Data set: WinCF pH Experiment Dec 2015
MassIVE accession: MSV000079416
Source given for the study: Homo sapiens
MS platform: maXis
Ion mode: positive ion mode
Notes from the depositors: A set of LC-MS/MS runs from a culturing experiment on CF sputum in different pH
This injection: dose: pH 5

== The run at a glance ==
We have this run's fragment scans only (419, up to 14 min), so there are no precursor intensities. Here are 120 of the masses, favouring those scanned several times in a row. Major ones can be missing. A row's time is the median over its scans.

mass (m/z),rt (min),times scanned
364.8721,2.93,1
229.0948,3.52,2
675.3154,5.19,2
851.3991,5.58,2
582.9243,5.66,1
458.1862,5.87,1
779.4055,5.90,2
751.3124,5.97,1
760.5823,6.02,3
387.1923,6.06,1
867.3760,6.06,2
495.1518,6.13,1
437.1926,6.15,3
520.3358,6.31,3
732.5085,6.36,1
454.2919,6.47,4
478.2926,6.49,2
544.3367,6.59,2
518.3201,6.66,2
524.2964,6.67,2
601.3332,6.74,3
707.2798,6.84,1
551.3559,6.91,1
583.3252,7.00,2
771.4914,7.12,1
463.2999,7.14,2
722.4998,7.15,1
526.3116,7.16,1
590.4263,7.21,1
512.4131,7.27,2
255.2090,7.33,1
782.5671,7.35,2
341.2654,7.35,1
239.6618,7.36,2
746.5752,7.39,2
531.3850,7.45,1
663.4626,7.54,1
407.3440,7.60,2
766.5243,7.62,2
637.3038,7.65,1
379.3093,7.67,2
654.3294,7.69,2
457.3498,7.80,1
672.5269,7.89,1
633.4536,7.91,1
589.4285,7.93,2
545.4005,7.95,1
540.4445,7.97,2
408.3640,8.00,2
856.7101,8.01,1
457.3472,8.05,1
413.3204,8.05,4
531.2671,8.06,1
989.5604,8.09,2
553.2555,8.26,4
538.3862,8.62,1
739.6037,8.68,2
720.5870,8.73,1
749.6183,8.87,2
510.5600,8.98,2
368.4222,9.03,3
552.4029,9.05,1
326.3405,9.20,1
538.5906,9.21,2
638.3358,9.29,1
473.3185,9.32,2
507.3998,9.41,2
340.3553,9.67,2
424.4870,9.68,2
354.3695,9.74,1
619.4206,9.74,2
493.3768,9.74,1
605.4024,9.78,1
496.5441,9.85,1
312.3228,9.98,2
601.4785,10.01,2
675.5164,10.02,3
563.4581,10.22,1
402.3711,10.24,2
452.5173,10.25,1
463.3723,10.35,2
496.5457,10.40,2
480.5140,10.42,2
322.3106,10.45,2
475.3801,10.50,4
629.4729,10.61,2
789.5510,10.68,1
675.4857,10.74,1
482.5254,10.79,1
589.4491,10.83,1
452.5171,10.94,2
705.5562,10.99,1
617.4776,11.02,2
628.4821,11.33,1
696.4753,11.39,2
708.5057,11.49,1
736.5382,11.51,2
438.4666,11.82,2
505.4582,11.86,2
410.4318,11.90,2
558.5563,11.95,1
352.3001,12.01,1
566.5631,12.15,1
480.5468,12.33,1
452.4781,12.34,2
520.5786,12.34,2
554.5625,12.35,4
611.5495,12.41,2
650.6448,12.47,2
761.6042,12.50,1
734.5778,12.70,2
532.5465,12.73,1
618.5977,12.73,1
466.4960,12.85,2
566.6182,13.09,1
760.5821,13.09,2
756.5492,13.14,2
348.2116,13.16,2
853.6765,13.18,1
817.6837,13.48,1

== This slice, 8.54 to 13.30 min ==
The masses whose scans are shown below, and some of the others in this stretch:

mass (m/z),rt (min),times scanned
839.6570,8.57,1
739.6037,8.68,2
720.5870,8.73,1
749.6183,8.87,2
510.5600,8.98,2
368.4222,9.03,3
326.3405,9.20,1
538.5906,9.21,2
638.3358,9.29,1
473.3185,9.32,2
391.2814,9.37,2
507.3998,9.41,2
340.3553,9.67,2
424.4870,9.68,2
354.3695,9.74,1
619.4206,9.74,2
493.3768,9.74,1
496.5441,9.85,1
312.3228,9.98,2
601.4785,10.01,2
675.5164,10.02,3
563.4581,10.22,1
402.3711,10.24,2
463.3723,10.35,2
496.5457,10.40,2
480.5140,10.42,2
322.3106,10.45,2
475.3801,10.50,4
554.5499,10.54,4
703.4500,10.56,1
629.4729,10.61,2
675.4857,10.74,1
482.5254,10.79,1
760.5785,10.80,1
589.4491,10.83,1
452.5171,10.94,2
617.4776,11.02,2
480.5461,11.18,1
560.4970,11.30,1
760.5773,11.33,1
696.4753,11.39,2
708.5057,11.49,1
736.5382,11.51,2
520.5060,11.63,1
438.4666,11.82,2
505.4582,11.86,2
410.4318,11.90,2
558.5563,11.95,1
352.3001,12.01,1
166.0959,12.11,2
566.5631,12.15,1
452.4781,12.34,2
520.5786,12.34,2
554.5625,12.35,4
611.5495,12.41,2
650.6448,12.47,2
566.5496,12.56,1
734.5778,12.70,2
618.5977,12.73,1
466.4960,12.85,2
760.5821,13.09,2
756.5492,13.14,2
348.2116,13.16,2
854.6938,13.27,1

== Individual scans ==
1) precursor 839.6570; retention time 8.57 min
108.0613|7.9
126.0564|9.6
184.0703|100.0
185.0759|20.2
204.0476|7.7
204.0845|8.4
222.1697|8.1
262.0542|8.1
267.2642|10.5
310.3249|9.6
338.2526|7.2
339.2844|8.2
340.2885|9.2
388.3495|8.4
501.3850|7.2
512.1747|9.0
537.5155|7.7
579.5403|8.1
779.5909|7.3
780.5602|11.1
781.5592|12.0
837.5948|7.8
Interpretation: Best ion formula, uncertain: C48H92N2O7P+. A better scan would help confirm this.

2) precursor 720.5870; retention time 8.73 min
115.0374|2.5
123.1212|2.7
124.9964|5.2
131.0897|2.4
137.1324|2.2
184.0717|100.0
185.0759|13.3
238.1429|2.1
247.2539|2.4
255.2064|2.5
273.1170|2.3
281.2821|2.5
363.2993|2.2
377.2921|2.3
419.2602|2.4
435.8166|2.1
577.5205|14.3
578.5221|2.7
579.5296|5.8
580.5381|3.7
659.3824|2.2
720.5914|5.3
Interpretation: [M+H]+ of PC O-32:0, C40H82NO7P (rule-based lipid annotation). Sum composition; the individual chains are not resolved.
Fragment ions:
577.5205 C37H69O4+
579.5296 C37H71O4+
720.5914 C40H83NO7P+ precursor

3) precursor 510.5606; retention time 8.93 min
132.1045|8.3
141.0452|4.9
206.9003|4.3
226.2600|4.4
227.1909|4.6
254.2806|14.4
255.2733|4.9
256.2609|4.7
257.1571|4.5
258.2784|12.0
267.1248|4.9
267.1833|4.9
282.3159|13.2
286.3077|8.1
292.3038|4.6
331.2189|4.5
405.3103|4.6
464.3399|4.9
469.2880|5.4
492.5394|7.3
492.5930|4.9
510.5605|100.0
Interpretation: Best ion formula, uncertain: C34H72NO+. A better scan would help confirm this.

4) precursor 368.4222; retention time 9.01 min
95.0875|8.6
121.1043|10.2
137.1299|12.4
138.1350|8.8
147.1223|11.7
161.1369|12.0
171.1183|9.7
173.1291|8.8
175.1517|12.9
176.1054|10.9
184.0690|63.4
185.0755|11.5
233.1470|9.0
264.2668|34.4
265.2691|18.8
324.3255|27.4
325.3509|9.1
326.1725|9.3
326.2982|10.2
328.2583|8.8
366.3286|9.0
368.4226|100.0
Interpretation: Best ion formula, uncertain: C25H54N+. Much of the strong signal is not assigned to this ion.

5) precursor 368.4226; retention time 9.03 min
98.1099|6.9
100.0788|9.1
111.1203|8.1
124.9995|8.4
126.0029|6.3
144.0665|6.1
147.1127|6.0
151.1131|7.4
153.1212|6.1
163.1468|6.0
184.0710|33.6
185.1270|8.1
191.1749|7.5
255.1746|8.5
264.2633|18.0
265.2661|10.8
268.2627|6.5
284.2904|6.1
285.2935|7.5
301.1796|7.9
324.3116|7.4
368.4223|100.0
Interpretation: No confident match or formula.

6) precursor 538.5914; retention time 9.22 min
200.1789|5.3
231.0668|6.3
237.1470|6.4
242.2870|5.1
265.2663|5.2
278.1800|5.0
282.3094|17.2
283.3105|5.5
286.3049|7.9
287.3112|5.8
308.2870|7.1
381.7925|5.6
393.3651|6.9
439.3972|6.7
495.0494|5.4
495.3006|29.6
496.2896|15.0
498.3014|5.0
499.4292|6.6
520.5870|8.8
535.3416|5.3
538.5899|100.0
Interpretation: Best ion formula, uncertain: C36H76NO+. A better scan would help confirm this.

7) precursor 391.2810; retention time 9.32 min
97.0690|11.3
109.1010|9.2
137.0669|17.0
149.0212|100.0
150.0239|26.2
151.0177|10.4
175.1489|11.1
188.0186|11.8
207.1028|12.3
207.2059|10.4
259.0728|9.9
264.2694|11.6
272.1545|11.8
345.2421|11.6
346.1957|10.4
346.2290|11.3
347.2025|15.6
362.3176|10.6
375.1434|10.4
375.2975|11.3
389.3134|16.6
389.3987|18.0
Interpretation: Ion C24H39O4+, likely [M+H]+ of C24H38O4; structure open. Much of the strong signal is not assigned to this ion.

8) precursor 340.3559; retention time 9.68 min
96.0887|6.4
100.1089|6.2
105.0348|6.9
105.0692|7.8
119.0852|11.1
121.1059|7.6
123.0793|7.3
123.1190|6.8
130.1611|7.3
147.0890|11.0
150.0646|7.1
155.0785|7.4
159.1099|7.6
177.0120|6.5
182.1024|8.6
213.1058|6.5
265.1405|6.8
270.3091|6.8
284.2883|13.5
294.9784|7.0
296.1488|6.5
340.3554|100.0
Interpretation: Best ion formula, uncertain: C22H46NO+. A better scan would help confirm this.

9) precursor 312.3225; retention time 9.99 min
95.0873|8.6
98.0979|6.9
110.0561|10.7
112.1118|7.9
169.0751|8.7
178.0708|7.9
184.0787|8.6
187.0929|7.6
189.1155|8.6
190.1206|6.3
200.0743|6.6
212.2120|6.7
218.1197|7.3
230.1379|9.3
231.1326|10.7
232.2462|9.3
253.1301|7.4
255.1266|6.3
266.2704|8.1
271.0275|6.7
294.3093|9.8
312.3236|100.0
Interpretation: Best ion formula, uncertain: C20H42NO+. A better scan would help confirm this.

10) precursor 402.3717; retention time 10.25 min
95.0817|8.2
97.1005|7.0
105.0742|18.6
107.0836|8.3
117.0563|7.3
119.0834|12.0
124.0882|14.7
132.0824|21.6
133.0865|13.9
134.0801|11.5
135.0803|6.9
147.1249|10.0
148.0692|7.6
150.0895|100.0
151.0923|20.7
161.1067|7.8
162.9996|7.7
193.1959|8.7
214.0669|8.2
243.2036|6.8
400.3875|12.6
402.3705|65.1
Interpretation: Best ion formula, uncertain: C27H48NO+. A better scan would help confirm this. Much of the strong signal is not assigned to this ion.

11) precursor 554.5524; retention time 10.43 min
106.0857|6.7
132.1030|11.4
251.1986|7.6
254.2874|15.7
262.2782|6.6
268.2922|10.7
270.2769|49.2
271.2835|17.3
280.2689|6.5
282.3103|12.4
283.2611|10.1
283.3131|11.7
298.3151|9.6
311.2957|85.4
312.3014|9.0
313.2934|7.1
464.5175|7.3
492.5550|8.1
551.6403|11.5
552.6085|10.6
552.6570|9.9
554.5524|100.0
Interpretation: Fragments with one fitting formula: 106.0857 C4H12NO2+.

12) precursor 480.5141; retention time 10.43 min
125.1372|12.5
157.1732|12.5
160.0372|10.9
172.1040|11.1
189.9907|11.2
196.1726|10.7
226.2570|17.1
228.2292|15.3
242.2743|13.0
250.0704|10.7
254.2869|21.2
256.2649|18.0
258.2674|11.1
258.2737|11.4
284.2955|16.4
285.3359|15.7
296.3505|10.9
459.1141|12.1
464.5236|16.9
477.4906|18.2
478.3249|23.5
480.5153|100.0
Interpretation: Best ion formula, uncertain: C32H66NO+. A better scan would help confirm this. Much of the strong signal is not assigned to this ion.

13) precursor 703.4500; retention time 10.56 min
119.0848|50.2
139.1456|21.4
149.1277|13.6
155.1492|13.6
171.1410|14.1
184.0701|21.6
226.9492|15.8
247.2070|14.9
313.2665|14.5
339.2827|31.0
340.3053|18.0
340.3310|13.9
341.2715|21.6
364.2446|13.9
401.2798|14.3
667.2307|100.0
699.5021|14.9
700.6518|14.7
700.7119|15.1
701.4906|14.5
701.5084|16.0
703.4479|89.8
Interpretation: Fragments with one fitting formula: 149.1277 C6H17N2O2+, 119.0848 C9H11+.

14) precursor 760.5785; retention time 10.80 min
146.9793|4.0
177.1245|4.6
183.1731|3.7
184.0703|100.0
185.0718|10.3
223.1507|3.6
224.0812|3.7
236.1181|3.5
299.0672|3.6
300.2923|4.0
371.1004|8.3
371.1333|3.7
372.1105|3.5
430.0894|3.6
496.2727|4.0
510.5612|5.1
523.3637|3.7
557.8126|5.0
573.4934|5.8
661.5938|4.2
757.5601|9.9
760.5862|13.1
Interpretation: Best ion formula, uncertain: C42H83NO8P+.

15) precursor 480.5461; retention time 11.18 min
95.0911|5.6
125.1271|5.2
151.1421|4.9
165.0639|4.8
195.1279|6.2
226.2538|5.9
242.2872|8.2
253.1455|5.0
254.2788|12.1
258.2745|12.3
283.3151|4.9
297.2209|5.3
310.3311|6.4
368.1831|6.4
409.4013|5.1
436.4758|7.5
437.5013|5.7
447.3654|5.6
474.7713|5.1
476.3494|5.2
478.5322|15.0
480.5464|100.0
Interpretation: Best ion formula, uncertain: C33H70N+.

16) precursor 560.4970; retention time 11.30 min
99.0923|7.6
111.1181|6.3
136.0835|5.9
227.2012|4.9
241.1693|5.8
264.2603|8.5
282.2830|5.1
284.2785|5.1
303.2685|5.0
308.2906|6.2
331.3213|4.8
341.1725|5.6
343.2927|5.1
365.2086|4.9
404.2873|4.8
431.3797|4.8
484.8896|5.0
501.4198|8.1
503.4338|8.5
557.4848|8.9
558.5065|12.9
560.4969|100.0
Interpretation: Best ion formula, uncertain: C34H67NNaO3+. Another ion of the same compound would help confirm this.

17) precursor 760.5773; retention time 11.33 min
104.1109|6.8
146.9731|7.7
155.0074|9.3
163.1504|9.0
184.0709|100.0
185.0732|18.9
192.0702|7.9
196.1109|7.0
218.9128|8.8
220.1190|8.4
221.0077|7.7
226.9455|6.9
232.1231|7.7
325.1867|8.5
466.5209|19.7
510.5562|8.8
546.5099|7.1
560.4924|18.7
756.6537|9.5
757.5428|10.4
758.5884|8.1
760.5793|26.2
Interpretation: Lipid: PC 34:1 (C42H82NO8P, [M+H]+).
Fragment ions:
196.1109 C14H14N+
510.5562 C34H72NO+
546.5099 C32H68NO5+
760.5793 C42H83NO8P+ precursor

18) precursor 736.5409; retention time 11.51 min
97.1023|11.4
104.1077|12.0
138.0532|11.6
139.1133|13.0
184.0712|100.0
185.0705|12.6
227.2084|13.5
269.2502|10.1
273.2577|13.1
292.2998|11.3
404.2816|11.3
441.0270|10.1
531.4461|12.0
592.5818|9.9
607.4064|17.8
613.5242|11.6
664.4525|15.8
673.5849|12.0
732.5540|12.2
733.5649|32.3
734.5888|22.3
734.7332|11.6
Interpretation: A weak lead: PS O-33:0, C39H78NO9P, [M+H]+. A better scan would help confirm this. Estimated probability 0.69.
Fragment ions:
104.1077 C5H14NO+
273.2577 C20H33+
292.2998 C20H38N+
664.4525 C34H67NO9P+ (C5H12 lost)

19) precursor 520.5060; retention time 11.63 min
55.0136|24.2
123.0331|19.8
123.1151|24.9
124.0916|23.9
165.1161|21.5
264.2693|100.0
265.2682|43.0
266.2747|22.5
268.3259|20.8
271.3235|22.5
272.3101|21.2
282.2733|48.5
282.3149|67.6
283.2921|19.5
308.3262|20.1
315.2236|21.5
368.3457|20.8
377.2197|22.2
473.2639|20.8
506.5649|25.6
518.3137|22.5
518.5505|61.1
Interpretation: Level 3: Cer 18:1;O2/16:0 | C34H67NO3 | [M+H-H2O]+. Double-bond positions are not determined.
Fragment ions:
264.2693 C18H34N+
282.3149 C19H40N+

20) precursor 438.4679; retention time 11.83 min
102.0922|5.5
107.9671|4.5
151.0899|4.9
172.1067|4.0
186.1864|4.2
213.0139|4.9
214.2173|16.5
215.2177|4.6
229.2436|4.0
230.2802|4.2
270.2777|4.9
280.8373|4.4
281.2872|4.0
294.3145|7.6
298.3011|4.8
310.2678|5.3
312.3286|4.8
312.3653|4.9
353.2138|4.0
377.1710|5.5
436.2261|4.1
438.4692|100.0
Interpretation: No confident match or formula.

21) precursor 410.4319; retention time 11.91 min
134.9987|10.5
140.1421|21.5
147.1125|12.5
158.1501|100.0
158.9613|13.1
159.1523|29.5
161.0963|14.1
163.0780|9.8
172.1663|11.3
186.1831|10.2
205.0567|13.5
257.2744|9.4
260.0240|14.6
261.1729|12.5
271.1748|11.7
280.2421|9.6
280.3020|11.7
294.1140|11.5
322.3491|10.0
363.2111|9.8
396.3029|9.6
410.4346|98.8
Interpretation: Best ion formula, uncertain: C27H56NO+. A better scan would help confirm this. Much of the strong signal is not assigned to this ion.

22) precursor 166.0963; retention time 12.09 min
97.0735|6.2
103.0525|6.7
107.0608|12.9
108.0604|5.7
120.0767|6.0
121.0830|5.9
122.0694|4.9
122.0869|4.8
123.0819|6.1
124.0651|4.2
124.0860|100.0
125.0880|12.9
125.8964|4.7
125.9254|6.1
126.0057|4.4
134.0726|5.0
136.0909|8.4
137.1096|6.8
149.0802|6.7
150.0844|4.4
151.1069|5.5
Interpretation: Ion C8H12N3O+, likely [M+H]+ of C8H11N3O; structure open. A better scan would help confirm this. Estimated probability 0.86.
Fragment ions:
107.0608 C6H7N2+ (C2H5NO lost)
124.0860 C6H10N3+ (C2H2O lost)

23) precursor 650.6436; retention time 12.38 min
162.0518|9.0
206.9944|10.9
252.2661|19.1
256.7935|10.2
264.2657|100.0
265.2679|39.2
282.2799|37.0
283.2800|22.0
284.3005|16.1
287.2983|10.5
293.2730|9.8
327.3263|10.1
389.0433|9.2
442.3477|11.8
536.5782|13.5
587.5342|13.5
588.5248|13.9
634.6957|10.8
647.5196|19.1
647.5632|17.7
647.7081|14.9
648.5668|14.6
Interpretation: Cer 18:1;O2/24:0, C42H83NO3, [M+H]+; ceramide by its class-specific fragments. Double-bond positions are not determined.
Fragment ions:
252.2661 C17H34N+
264.2657 C18H34N+
282.2799 C18H36NO+
327.3263 C21H43O2+
536.5782 C36H74NO+ (C6H10O2 lost)

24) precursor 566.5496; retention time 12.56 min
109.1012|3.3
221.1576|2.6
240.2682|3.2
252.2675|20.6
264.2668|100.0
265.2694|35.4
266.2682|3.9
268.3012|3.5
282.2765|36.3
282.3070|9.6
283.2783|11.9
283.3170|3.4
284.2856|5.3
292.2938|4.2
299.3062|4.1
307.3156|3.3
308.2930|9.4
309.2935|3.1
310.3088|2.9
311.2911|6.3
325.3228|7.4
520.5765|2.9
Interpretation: Cer 18:1;O2/18:0, C36H71NO3, [M+H]+; ceramide by its class-specific fragments.
Fragment ions:
252.2675 C17H34N+
264.2668 C18H34N+
282.2765 C18H36NO+
308.2930 C20H38NO+
311.2911 C20H39O2+

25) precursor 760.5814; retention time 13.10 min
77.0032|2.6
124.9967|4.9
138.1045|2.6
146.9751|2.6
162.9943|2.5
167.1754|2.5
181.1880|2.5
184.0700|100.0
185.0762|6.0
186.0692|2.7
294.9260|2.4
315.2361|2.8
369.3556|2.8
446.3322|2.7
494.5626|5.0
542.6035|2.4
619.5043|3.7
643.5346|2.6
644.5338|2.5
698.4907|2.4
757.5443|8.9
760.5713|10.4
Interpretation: The ion is C42H83NO8P+. A better scan would help confirm this.

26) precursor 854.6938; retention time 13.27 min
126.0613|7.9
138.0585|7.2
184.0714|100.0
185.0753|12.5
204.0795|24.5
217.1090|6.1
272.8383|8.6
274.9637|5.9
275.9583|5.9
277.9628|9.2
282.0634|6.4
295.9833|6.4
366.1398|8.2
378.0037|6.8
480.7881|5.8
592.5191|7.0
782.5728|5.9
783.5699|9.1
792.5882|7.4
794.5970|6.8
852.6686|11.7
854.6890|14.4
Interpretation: [M+H]+ of PC O-42:3, C50H96NO7P (rule-based lipid annotation).
Fragment ions:
204.0795 C15H10N+
854.6890 C50H97NO7P+ precursor

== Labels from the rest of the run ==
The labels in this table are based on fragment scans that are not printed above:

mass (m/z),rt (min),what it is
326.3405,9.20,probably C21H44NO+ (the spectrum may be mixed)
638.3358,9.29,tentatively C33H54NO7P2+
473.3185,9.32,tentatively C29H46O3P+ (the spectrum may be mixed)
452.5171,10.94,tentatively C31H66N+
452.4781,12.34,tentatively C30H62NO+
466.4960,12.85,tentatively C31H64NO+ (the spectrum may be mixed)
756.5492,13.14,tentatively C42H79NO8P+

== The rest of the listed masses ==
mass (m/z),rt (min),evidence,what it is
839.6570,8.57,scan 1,tentatively C48H92N2O7P+
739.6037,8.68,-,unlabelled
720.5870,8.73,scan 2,"PC O-32:0, C40H82NO7P [M+H]+"
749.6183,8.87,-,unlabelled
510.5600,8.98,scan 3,tentatively C34H72NO+
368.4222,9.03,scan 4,tentatively C25H54N+ (the spectrum may be mixed)
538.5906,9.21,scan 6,tentatively C36H76NO+
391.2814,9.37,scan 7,probably C24H38O4 [M+H]+ (the spectrum may be mixed)
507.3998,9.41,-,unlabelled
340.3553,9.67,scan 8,tentatively C22H46NO+
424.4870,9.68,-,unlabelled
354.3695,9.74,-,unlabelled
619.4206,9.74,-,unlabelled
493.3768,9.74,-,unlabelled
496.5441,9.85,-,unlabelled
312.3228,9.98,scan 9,tentatively C20H42NO+
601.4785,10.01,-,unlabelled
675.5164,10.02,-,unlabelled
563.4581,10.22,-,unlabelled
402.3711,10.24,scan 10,tentatively C27H48NO+ (the spectrum may be mixed)
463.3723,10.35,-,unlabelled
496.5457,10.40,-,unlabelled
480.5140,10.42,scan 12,tentatively C32H66NO+ (the spectrum may be mixed)
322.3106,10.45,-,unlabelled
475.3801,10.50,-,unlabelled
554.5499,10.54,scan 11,unlabelled
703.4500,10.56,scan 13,unlabelled
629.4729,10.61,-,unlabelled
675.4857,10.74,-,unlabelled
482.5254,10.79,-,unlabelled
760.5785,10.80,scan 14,tentatively C42H83NO8P+
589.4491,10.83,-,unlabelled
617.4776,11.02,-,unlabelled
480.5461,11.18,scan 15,tentatively C33H70N+
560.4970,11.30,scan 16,tentatively C34H67NNaO3+
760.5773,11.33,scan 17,"PC 34:1, C42H82NO8P [M+H]+"
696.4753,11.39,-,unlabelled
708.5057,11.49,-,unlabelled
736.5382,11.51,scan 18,"tentatively PS O-33:0, C39H78NO9P [M+H]+"
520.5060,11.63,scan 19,"Cer 18:1;O2/16:0, C34H67NO3 [M+H-H2O]+"
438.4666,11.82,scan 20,unlabelled
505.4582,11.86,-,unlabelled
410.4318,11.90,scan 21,tentatively C27H56NO+ (the spectrum may be mixed)
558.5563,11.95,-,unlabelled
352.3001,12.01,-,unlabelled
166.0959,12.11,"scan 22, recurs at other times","probably C8H11N3O [M+H]+ (perhaps background, or a peak's tail)"
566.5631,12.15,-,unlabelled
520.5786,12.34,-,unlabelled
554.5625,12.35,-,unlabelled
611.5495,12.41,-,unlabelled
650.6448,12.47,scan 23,"Cer 18:1;O2/24:0, C42H83NO3 [M+H]+"
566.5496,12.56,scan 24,"Cer 18:1;O2/18:0, C36H71NO3 [M+H]+"
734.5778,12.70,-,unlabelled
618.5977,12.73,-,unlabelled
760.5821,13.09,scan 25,probably C42H83NO8P+
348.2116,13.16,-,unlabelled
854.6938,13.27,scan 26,"PC O-42:3, C50H96NO7P [M+H]+"